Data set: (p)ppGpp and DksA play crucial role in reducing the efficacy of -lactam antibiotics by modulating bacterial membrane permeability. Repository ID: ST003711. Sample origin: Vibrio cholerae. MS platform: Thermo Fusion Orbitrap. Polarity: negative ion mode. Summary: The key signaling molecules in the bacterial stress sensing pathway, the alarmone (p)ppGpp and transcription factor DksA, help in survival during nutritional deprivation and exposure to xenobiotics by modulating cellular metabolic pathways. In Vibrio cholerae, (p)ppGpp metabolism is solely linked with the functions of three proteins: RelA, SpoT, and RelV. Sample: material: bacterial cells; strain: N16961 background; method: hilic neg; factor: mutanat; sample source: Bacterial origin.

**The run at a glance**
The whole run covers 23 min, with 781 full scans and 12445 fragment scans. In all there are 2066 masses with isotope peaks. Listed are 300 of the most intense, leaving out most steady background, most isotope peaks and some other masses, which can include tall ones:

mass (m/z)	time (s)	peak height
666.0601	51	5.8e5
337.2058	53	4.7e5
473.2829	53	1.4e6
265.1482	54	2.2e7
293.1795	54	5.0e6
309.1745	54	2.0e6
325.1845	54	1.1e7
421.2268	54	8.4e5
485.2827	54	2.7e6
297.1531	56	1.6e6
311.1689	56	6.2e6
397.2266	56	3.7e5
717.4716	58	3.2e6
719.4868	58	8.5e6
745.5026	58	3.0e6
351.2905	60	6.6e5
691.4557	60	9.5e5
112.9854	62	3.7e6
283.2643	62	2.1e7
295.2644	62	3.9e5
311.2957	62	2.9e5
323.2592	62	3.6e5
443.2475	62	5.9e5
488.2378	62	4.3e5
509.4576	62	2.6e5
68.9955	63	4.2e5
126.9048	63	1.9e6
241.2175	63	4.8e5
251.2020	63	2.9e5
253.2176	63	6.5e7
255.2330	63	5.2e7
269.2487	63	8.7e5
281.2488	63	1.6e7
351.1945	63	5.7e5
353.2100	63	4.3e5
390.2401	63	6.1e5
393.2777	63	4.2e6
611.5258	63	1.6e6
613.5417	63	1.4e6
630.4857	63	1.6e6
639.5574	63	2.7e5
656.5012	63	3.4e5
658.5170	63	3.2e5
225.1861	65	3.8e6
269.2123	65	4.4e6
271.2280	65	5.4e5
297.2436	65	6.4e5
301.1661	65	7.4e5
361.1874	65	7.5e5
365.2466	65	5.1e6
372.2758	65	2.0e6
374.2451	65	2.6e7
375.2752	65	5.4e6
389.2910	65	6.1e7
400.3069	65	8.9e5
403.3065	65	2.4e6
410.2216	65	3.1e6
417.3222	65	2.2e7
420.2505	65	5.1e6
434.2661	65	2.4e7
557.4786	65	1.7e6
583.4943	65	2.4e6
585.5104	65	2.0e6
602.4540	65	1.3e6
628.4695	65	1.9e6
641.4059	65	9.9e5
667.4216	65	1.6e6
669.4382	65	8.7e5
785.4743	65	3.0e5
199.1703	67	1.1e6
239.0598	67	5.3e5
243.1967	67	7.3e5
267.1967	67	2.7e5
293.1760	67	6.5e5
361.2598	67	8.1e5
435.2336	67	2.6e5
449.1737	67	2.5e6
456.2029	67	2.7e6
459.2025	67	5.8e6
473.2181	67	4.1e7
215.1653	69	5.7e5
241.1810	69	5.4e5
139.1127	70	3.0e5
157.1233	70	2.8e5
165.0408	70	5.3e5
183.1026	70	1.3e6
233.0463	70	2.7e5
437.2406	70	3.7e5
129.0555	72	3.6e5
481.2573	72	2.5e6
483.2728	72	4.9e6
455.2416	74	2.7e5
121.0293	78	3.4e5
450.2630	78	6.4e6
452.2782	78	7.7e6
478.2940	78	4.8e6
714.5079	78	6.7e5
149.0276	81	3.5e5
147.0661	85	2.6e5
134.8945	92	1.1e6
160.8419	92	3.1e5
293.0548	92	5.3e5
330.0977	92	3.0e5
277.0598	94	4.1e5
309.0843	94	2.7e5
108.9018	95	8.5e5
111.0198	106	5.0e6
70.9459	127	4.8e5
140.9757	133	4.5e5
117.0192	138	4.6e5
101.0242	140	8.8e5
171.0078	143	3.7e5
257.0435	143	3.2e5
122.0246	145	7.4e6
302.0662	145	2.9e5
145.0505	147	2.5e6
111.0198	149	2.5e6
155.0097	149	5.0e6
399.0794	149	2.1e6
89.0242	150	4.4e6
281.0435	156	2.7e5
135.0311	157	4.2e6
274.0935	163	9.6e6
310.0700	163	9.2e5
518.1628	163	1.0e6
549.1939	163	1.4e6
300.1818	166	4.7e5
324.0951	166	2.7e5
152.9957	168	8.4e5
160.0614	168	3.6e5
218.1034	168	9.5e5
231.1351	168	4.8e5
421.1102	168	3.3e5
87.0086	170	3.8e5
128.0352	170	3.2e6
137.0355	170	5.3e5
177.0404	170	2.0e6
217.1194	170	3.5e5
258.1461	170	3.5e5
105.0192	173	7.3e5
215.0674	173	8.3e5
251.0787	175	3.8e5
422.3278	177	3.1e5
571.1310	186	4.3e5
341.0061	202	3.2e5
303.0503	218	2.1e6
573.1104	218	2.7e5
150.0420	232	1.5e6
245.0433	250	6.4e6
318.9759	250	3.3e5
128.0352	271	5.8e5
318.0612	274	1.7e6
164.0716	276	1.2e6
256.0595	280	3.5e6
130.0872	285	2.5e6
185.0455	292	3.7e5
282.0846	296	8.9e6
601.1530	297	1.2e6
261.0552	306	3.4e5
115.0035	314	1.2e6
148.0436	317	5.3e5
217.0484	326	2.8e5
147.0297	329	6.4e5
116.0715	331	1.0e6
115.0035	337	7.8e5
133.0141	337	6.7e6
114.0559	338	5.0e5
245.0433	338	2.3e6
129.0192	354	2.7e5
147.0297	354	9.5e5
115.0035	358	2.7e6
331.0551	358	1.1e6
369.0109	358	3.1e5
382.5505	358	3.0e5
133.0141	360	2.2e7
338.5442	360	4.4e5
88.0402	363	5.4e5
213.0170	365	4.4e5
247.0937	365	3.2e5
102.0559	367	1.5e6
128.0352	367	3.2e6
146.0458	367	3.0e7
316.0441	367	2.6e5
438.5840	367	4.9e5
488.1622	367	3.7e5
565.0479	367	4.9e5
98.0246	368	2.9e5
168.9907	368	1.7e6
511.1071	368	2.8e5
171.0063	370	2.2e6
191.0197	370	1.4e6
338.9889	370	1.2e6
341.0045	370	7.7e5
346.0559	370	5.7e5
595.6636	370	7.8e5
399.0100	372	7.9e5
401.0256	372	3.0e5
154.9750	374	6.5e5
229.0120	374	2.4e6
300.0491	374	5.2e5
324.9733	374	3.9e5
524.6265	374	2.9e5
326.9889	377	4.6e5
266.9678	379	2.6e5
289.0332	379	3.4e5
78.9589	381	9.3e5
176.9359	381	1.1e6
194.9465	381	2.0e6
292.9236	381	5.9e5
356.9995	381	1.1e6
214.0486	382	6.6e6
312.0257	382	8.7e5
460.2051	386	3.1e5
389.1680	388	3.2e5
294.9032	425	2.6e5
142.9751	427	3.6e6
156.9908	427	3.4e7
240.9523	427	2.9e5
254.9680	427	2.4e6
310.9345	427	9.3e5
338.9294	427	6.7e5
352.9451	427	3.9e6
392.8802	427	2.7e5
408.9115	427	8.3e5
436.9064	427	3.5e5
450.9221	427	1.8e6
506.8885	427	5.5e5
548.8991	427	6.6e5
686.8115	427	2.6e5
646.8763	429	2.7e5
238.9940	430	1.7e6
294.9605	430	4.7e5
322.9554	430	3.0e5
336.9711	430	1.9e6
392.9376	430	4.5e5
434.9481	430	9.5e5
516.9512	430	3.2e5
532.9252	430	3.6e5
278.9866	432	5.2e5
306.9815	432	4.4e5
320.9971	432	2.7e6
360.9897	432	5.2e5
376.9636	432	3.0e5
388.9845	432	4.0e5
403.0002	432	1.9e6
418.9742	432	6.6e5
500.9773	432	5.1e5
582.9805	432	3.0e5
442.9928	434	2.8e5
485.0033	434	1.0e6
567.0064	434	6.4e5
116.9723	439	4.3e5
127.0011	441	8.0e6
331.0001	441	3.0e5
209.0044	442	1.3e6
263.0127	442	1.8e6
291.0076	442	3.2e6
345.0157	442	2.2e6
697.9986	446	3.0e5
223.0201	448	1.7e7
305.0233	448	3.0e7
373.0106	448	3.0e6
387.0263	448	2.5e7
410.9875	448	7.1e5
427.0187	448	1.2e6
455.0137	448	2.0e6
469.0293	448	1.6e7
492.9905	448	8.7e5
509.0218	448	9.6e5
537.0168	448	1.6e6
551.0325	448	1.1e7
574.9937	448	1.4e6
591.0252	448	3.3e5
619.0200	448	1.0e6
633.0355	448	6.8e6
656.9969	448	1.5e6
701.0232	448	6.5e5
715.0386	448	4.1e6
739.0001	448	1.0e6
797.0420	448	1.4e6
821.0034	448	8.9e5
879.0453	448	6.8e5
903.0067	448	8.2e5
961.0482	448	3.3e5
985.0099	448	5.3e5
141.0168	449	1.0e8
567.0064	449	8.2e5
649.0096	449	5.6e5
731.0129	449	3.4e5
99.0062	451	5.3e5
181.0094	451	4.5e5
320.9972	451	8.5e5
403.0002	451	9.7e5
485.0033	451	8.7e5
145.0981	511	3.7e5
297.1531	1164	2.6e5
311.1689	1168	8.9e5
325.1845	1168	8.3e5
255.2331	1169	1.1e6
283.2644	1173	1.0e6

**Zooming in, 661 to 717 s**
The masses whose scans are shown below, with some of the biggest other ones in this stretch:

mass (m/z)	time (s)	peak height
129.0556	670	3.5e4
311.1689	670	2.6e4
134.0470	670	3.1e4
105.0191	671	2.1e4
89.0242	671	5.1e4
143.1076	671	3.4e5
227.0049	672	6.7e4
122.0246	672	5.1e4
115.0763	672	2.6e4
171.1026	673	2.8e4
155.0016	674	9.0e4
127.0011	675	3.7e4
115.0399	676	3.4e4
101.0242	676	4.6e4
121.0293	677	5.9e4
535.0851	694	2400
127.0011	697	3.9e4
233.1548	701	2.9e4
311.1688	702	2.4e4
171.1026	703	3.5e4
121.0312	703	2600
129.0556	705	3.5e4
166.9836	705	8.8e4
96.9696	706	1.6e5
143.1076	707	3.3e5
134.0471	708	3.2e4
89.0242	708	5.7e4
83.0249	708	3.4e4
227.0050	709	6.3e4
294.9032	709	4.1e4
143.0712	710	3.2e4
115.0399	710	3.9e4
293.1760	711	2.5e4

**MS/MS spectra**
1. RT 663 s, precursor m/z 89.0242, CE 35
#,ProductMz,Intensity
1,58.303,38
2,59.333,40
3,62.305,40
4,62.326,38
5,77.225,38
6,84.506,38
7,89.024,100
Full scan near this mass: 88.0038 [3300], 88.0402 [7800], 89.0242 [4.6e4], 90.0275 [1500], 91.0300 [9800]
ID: Tentative composition C3H5O3-. A better scan would help confirm this. Some main peaks are unassigned, so the spectrum may be mixed.

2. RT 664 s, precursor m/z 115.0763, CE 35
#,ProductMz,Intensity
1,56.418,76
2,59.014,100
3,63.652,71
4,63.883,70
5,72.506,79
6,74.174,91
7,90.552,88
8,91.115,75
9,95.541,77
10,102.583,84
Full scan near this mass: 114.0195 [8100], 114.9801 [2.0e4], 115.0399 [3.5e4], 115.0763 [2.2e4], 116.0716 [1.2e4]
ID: Tentative composition C6H11O2-. Some main peaks are unassigned, so the spectrum may be mixed. The spectrum may be mixed.

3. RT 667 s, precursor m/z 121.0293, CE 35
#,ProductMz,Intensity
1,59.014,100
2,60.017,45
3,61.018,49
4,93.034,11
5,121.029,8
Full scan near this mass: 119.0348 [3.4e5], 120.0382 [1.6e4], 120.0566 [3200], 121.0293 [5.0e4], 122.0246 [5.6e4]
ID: Ion C7H5O2-, likely [M-H]- of C7H6O2; structure open.

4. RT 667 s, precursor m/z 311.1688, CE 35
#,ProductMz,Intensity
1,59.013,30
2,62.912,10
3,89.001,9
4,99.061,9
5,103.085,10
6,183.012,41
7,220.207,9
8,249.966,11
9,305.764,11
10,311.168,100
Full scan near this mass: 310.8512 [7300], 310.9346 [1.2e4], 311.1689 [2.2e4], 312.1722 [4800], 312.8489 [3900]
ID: Composition C17H27O3S-; not identified further. A better scan would help confirm this. The spectrum may be mixed.

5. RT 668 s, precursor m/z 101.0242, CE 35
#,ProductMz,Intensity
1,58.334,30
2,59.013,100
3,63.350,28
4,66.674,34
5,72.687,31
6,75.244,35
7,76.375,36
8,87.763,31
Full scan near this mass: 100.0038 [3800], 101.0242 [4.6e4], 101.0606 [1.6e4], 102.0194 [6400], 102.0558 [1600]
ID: Composition C4H5O3-; not identified further. A better scan would help confirm this. Some main peaks are unassigned, so the spectrum may be mixed.

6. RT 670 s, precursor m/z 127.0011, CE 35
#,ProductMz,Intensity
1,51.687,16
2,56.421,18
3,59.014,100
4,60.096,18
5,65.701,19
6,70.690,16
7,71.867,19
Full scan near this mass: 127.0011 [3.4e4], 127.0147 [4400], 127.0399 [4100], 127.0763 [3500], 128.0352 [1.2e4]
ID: Composition C3H4NaO4-; not identified further. Another ion of the same compound would help confirm this. Some main peaks are unassigned, so the spectrum may be mixed.

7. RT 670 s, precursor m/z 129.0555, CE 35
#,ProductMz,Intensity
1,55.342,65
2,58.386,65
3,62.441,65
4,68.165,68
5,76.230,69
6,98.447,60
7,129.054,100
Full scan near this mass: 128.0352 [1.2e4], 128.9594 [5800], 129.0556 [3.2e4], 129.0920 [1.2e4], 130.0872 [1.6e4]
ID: Composition C6H9O3-; not identified further. A better scan would help confirm this. Some main peaks are unassigned, so the spectrum may be mixed.

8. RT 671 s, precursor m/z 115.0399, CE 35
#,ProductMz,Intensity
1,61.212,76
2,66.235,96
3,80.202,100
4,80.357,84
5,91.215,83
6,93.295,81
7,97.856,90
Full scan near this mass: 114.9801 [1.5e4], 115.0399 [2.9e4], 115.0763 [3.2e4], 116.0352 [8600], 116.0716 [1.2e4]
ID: Tentative composition C5H7O3-. A better scan would help confirm this. Some main peaks are unassigned, so the spectrum may be mixed. The spectrum may be mixed.

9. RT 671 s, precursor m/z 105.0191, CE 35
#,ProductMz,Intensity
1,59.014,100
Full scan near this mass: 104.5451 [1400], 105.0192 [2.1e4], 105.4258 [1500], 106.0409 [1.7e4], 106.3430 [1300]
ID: Composition C3H5O4-; not identified further. A better scan would help confirm this.
Assigned peaks:
  59.014: C2H3O2- (loss of CH2O2)

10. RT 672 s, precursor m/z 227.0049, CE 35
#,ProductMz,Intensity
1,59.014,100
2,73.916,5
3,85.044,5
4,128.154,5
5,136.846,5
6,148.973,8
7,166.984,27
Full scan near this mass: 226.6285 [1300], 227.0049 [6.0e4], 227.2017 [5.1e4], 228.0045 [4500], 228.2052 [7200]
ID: Losses from the precursor: C2H4O2 to 166.984. No formula scored well. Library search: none.

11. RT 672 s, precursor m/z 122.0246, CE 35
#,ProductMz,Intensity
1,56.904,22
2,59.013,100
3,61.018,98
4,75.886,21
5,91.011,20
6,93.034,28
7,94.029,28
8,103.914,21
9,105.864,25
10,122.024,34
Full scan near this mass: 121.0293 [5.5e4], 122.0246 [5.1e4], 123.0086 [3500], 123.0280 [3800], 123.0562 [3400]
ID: Tentative composition C6H4NO2-.

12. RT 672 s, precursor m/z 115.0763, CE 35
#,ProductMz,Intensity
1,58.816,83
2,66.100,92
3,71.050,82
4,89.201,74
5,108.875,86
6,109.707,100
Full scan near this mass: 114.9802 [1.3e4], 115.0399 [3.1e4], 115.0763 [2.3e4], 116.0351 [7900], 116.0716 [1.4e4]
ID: Composition C6H11O2-; not identified further. A better scan would help confirm this. Some main peaks are unassigned, so the spectrum may be mixed. The spectrum may be mixed.

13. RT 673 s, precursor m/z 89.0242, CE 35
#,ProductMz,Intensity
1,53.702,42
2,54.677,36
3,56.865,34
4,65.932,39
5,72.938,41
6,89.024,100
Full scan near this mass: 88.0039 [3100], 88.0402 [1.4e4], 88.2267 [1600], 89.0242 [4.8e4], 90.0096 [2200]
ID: Tentative composition C3H5O3-. A better scan would help confirm this. Some main peaks are unassigned, so the spectrum may be mixed.

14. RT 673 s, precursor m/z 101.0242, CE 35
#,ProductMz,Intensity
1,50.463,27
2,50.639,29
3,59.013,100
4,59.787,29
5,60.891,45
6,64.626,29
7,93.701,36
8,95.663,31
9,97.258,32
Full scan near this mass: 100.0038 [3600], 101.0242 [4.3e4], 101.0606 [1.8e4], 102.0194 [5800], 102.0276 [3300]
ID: Composition C4H5O3-; not identified further. A better scan would help confirm this. Some main peaks are unassigned, so the spectrum may be mixed.

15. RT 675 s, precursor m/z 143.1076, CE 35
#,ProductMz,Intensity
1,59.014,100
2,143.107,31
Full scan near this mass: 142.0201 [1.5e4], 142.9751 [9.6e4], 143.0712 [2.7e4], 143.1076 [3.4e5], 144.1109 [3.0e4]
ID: Ion C8H15O2-, likely [M-H]- of C8H16O2; structure open.
Ranked candidates for C8H16O2 [M-H]-:
  0.27 octanoate, CCCCCCCC(=O)O
  0.06 Hexyl acetate, CCCCCCOC(C)=O
  0.67 not listed
Assigned peaks:
  59.014: C2H3O2- (loss of C6H12)
  143.107: C8H15O2- precursor

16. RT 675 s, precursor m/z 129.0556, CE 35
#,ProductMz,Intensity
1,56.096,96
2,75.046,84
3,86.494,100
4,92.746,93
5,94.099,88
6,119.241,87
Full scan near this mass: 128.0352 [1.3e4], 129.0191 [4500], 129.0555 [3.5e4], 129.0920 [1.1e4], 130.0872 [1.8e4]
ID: Tentative composition C6H9O3-. A better scan would help confirm this. Some main peaks are unassigned, so the spectrum may be mixed.

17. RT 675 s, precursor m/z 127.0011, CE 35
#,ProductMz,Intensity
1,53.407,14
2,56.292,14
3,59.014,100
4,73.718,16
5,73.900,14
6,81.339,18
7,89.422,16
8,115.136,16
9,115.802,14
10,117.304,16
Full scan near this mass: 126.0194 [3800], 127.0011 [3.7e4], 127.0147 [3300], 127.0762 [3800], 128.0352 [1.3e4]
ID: Tentative composition C3H4NaO4-. Another ion of the same compound would help confirm this. Some main peaks are unassigned, so the spectrum may be mixed.

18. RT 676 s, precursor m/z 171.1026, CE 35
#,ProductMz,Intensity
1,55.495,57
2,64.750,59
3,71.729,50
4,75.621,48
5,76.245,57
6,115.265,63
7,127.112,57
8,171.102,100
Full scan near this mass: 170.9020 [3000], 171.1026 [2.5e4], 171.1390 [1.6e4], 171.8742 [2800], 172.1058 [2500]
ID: Tentative composition C9H15O3-. A better scan would help confirm this. Some main peaks are unassigned, so the spectrum may be mixed. The spectrum may be mixed.

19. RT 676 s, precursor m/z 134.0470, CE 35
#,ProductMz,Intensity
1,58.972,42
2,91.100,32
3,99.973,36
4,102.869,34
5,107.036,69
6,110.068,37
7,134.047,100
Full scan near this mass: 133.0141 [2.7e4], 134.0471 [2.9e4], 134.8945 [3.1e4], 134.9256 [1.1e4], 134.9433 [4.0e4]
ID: Tentative composition C5H4N5-. Some main peaks are unassigned, so the spectrum may be mixed.

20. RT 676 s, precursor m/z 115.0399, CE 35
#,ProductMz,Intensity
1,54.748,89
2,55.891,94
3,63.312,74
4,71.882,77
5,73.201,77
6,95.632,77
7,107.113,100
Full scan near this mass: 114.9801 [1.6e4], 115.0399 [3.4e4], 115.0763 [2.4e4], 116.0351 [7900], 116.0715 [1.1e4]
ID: Composition C5H7O3-; not identified further. A better scan would help confirm this. Some main peaks are unassigned, so the spectrum may be mixed. The spectrum may be mixed.

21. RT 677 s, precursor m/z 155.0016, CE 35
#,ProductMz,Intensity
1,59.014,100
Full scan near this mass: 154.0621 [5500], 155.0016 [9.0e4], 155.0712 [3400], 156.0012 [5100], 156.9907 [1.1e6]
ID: Tentative composition C3H7O5S-. This spectrum alone may not be enough to confirm it.
Ranked candidates for C3H8O5S [M-H]-:
  0.45 LLQ, O=S(=O)(O)CC(O)CO
  0.03 2,2-dihydroxypropane-1-sulfonic acid, CC(O)(O)CS(=O)(=O)O
  0.52 not listed
Assigned peaks:
  59.014: C2H3O2- (loss of CH4O3S)

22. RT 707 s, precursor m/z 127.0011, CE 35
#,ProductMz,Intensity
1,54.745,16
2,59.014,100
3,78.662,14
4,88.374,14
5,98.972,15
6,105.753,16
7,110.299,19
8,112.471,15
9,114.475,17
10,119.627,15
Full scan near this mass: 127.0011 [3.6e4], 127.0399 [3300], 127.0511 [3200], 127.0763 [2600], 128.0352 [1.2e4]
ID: Tentative composition C3H4NaO4-. Another ion of the same compound would help confirm this. Some main peaks are unassigned, so the spectrum may be mixed.

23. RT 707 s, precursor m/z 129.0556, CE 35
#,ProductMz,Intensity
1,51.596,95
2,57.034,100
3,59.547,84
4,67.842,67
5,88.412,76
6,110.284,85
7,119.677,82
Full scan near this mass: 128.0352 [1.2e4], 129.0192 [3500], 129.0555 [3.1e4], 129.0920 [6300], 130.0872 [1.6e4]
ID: Composition C6H9O3-; not identified further. A better scan would help confirm this. Some main peaks are unassigned, so the spectrum may be mixed.

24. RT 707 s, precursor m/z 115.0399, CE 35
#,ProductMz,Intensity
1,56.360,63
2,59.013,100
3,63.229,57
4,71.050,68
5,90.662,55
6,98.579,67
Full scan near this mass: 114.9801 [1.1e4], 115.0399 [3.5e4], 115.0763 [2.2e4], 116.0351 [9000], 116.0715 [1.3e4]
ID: Ion C5H7O3-, likely [M-H]- of C5H8O3; structure open. Some main peaks are unassigned, so the spectrum may be mixed. The spectrum may be mixed.

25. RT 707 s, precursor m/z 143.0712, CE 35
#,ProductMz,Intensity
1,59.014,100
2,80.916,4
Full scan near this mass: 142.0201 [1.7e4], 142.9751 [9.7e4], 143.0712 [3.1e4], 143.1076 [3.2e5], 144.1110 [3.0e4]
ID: Ion C7H11O3-, likely [M-H]- of C7H12O3; structure open. The spectrum may be mixed.
Assigned peaks:
  59.014: C2H3O2- (loss of C5H8O)

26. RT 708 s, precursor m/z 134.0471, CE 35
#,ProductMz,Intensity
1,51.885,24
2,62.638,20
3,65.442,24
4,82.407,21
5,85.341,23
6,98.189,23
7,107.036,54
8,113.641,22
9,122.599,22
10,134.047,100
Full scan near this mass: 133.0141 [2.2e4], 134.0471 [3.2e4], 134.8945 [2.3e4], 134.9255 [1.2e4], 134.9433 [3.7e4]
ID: Tentative composition C5H4N5-. A better scan would help confirm this. Some main peaks are unassigned, so the spectrum may be mixed.

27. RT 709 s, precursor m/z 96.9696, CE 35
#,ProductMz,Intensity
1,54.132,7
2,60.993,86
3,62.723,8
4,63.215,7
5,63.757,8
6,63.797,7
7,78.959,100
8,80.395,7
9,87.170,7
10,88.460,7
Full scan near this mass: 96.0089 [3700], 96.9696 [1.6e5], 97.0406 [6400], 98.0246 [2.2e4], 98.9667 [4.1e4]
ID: Ion CH2ClO3-, likely [M-H]- of CH3ClO3; structure open. A better scan would help confirm this.
Ranked candidates:
  0.28 chloromethanetriol, OC(O)(O)Cl as [M-H]-
  0.09 Carbonic acid, O=C(O)O as [M+Cl]-
  0.63 not listed
Assigned peaks:
  60.993: CHO3- (loss of HCl)
  78.959: CClO2- (loss of H2O)

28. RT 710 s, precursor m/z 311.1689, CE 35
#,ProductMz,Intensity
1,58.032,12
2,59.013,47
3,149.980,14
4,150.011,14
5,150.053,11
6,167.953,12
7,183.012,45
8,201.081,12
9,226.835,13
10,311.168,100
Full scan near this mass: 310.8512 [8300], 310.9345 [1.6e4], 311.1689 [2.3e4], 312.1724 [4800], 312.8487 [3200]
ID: Tentative composition C17H27O3S-. A better scan would help confirm this. The spectrum may be mixed.
Ranked candidates for C17H28O3S [M-H]-:
  0.06 4-undecan-3-ylbenzenesulfonic acid, CCCCCCCCC(CC)c1ccc(S(=O)(=O)O)cc1
  0.04 4-undecylbenzenesulfonic acid, CCCCCCCCCCCc1ccc(S(=O)(=O)O)cc1
  0.03 C11-LAS, CCCCCCC(CCCC)c1ccc(S(=O)(=O)O)cc1
  0.87 not listed
Assigned peaks:
  59.013: C2H3O2-
  183.012: C8H7O3S-
  311.168: C17H27O3S- precursor

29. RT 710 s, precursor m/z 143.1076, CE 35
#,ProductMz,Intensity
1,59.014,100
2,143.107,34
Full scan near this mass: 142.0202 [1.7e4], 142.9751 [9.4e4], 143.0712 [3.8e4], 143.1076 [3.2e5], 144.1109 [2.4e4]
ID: Ion C8H15O2-, likely [M-H]- of C8H16O2; structure open.
Ranked candidates for C8H16O2 [M-H]-:
  0.25 Hexyl acetate, CCCCCCOC(C)=O
  0.75 not listed
Assigned peaks:
  59.014: C2H3O2- (loss of C6H12)
  143.107: C8H15O2- precursor

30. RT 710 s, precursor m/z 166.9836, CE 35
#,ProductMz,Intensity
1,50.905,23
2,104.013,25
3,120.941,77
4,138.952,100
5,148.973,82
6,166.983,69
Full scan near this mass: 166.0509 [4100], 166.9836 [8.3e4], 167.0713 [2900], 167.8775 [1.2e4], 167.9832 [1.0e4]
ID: Likely inorganic or metal-containing ion.

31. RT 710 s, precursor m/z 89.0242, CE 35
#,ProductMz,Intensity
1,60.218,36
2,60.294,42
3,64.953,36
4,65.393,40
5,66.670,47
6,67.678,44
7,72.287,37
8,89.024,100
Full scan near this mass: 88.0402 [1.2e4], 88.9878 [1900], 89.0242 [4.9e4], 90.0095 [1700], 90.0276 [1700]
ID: Composition C3H5O3-; not identified further. May be an in-source fragment. Some main peaks are unassigned, so the spectrum may be mixed.

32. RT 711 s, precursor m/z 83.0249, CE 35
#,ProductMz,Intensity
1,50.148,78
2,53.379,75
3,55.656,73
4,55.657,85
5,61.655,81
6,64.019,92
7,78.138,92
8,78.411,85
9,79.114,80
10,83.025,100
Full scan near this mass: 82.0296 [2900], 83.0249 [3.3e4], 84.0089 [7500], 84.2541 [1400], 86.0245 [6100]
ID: Tentative composition C3H3N2O-. A better scan would help confirm this. Some main peaks are unassigned, so the spectrum may be mixed.

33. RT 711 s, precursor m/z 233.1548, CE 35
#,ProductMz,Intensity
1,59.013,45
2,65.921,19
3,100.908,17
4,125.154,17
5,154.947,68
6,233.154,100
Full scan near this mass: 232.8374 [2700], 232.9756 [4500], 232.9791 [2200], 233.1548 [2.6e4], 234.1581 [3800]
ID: Composition C15H21O2-; not identified further.

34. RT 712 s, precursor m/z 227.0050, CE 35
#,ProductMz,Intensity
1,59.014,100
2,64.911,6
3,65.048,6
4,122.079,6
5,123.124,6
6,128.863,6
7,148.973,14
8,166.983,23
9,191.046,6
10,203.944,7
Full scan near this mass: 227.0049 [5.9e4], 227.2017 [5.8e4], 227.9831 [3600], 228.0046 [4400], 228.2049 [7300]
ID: Losses from the precursor: C2H4O2 to 166.983. Ranked ion formulas (unconfirmed): C6H11O5S2-, score 0.09. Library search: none.

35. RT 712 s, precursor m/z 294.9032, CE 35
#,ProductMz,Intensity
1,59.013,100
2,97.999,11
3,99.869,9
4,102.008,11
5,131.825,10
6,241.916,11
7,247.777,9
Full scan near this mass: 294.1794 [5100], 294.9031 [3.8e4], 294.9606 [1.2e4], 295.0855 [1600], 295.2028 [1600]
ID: Reads as salt cluster ion (C4H6O8ClK2-). A better scan would help confirm this.

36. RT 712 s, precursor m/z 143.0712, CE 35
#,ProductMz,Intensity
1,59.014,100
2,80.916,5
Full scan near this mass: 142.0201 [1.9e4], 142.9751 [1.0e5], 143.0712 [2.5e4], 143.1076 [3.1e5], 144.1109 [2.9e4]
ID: Ion C7H11O3-, likely [M-H]- of C7H12O3; structure open. The spectrum may be mixed.
Assigned peaks:
  59.014: C2H3O2- (loss of C5H8O)

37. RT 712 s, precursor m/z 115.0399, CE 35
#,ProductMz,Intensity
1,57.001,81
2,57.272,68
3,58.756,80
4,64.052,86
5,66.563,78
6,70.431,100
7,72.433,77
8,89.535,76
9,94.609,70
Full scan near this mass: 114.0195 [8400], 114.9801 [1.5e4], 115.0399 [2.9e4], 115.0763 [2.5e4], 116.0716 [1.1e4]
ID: Tentative composition C5H7O3-. A better scan would help confirm this. Some main peaks are unassigned, so the spectrum may be mixed. The spectrum may be mixed.

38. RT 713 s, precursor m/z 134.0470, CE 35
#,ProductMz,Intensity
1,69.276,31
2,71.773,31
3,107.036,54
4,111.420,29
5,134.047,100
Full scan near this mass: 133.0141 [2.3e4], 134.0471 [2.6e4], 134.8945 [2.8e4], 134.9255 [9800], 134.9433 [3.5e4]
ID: Composition C5H4N5-; not identified further. A better scan would help confirm this.

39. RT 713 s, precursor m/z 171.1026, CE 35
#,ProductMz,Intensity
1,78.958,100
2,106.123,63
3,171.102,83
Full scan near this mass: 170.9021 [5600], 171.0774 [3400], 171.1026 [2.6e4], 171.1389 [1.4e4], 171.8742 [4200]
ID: Composition C9H15O3-; not identified further. A better scan would help confirm this. The spectrum may be mixed.

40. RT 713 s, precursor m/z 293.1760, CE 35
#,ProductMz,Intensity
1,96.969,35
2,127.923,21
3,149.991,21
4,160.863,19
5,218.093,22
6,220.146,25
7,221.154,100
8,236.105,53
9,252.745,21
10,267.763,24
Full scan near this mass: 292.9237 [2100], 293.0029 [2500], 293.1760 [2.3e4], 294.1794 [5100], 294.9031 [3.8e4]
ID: Composition C17H25O4-; not identified further.

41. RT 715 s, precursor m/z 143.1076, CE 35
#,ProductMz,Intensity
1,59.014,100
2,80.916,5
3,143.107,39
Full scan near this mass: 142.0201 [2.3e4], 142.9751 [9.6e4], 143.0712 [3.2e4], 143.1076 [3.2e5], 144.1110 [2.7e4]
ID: Ion C8H15O2-, likely [M-H]- of C8H16O2; structure open.
Ranked candidates for C8H16O2 [M-H]-:
  0.25 Hexyl acetate, CCCCCCOC(C)=O
  0.75 not listed
Assigned peaks:
  59.014: C2H3O2- (loss of C6H12)
  143.107: C8H15O2- precursor

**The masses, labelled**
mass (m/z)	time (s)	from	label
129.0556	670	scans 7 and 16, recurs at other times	probably C6H9O3- (the spectrum may be mixed) (perhaps background, or a peak's tail)
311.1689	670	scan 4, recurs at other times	probably C17H27O3S- (the spectrum may be mixed) (perhaps background, or a peak's tail)
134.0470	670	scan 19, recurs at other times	tentatively C5H4N5- (the spectrum may be mixed) (perhaps background, or a peak's tail)
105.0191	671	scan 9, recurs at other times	probably C3H5O4- (perhaps background, or a peak's tail)
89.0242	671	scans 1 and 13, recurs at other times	tentatively C3H5O3- (the spectrum may be mixed) (perhaps background, or a peak's tail)
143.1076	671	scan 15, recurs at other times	probably C8H16O2 [M-H]- (perhaps background, or a peak's tail)
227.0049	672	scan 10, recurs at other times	not assigned (perhaps background, or a peak's tail)
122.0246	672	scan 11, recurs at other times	tentatively C6H4NO2- (perhaps background, or a peak's tail)
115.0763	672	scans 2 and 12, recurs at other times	tentatively C6H11O2- (the spectrum may be mixed) (perhaps background, or a peak's tail)
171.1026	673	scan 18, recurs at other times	tentatively C9H15O3- (the spectrum may be mixed) (perhaps background, or a peak's tail)
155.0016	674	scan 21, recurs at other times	tentatively C3H7O5S- (perhaps background, or a peak's tail)
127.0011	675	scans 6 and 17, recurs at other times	probably C3H4NaO4- (the spectrum may be mixed) (perhaps background, or a peak's tail)
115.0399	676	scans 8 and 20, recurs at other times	tentatively C5H7O3- (the spectrum may be mixed) (perhaps background, or a peak's tail)
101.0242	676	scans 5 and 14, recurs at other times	probably C4H5O3- (the spectrum may be mixed) (perhaps background, or a peak's tail)
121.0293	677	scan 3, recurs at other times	probably C7H6O2 [M-H]- (perhaps background, or a peak's tail)
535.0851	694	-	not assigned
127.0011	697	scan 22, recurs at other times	tentatively C3H4NaO4- (the spectrum may be mixed) (perhaps background, or a peak's tail)
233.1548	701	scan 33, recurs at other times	probably C15H21O2- (perhaps background, or a peak's tail)
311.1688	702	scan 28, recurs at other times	tentatively C17H27O3S- (the spectrum may be mixed) (perhaps background, or a peak's tail)
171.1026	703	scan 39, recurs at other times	probably C9H15O3- (the spectrum may be mixed) (perhaps background, or a peak's tail)
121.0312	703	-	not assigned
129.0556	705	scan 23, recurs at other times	probably C6H9O3- (the spectrum may be mixed) (perhaps background, or a peak's tail)
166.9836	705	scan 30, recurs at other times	probably an inorganic or metal-containing ion (perhaps background, or a peak's tail)
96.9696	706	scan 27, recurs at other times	probably CH3ClO3 [M-H]- (perhaps background, or a peak's tail)
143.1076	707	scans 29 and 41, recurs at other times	probably C8H16O2 [M-H]- (perhaps background, or a peak's tail)
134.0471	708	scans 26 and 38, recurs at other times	tentatively C5H4N5- (the spectrum may be mixed) (perhaps background, or a peak's tail)
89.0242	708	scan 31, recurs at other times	probably C3H5O3- (the spectrum may be mixed) (perhaps background, or a peak's tail)
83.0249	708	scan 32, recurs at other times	tentatively C3H3N2O- (the spectrum may be mixed) (perhaps background, or a peak's tail)
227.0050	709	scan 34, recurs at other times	not assigned (perhaps background, or a peak's tail)
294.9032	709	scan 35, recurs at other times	probably a salt cluster ion (perhaps background, or a peak's tail)
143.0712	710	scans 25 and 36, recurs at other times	probably C7H12O3 [M-H]- (the spectrum may be mixed) (perhaps background, or a peak's tail)
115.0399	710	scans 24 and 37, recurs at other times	probably C5H8O3 [M-H]- (the spectrum may be mixed) (perhaps background, or a peak's tail)
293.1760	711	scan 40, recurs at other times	probably C17H25O4- (perhaps background, or a peak's tail)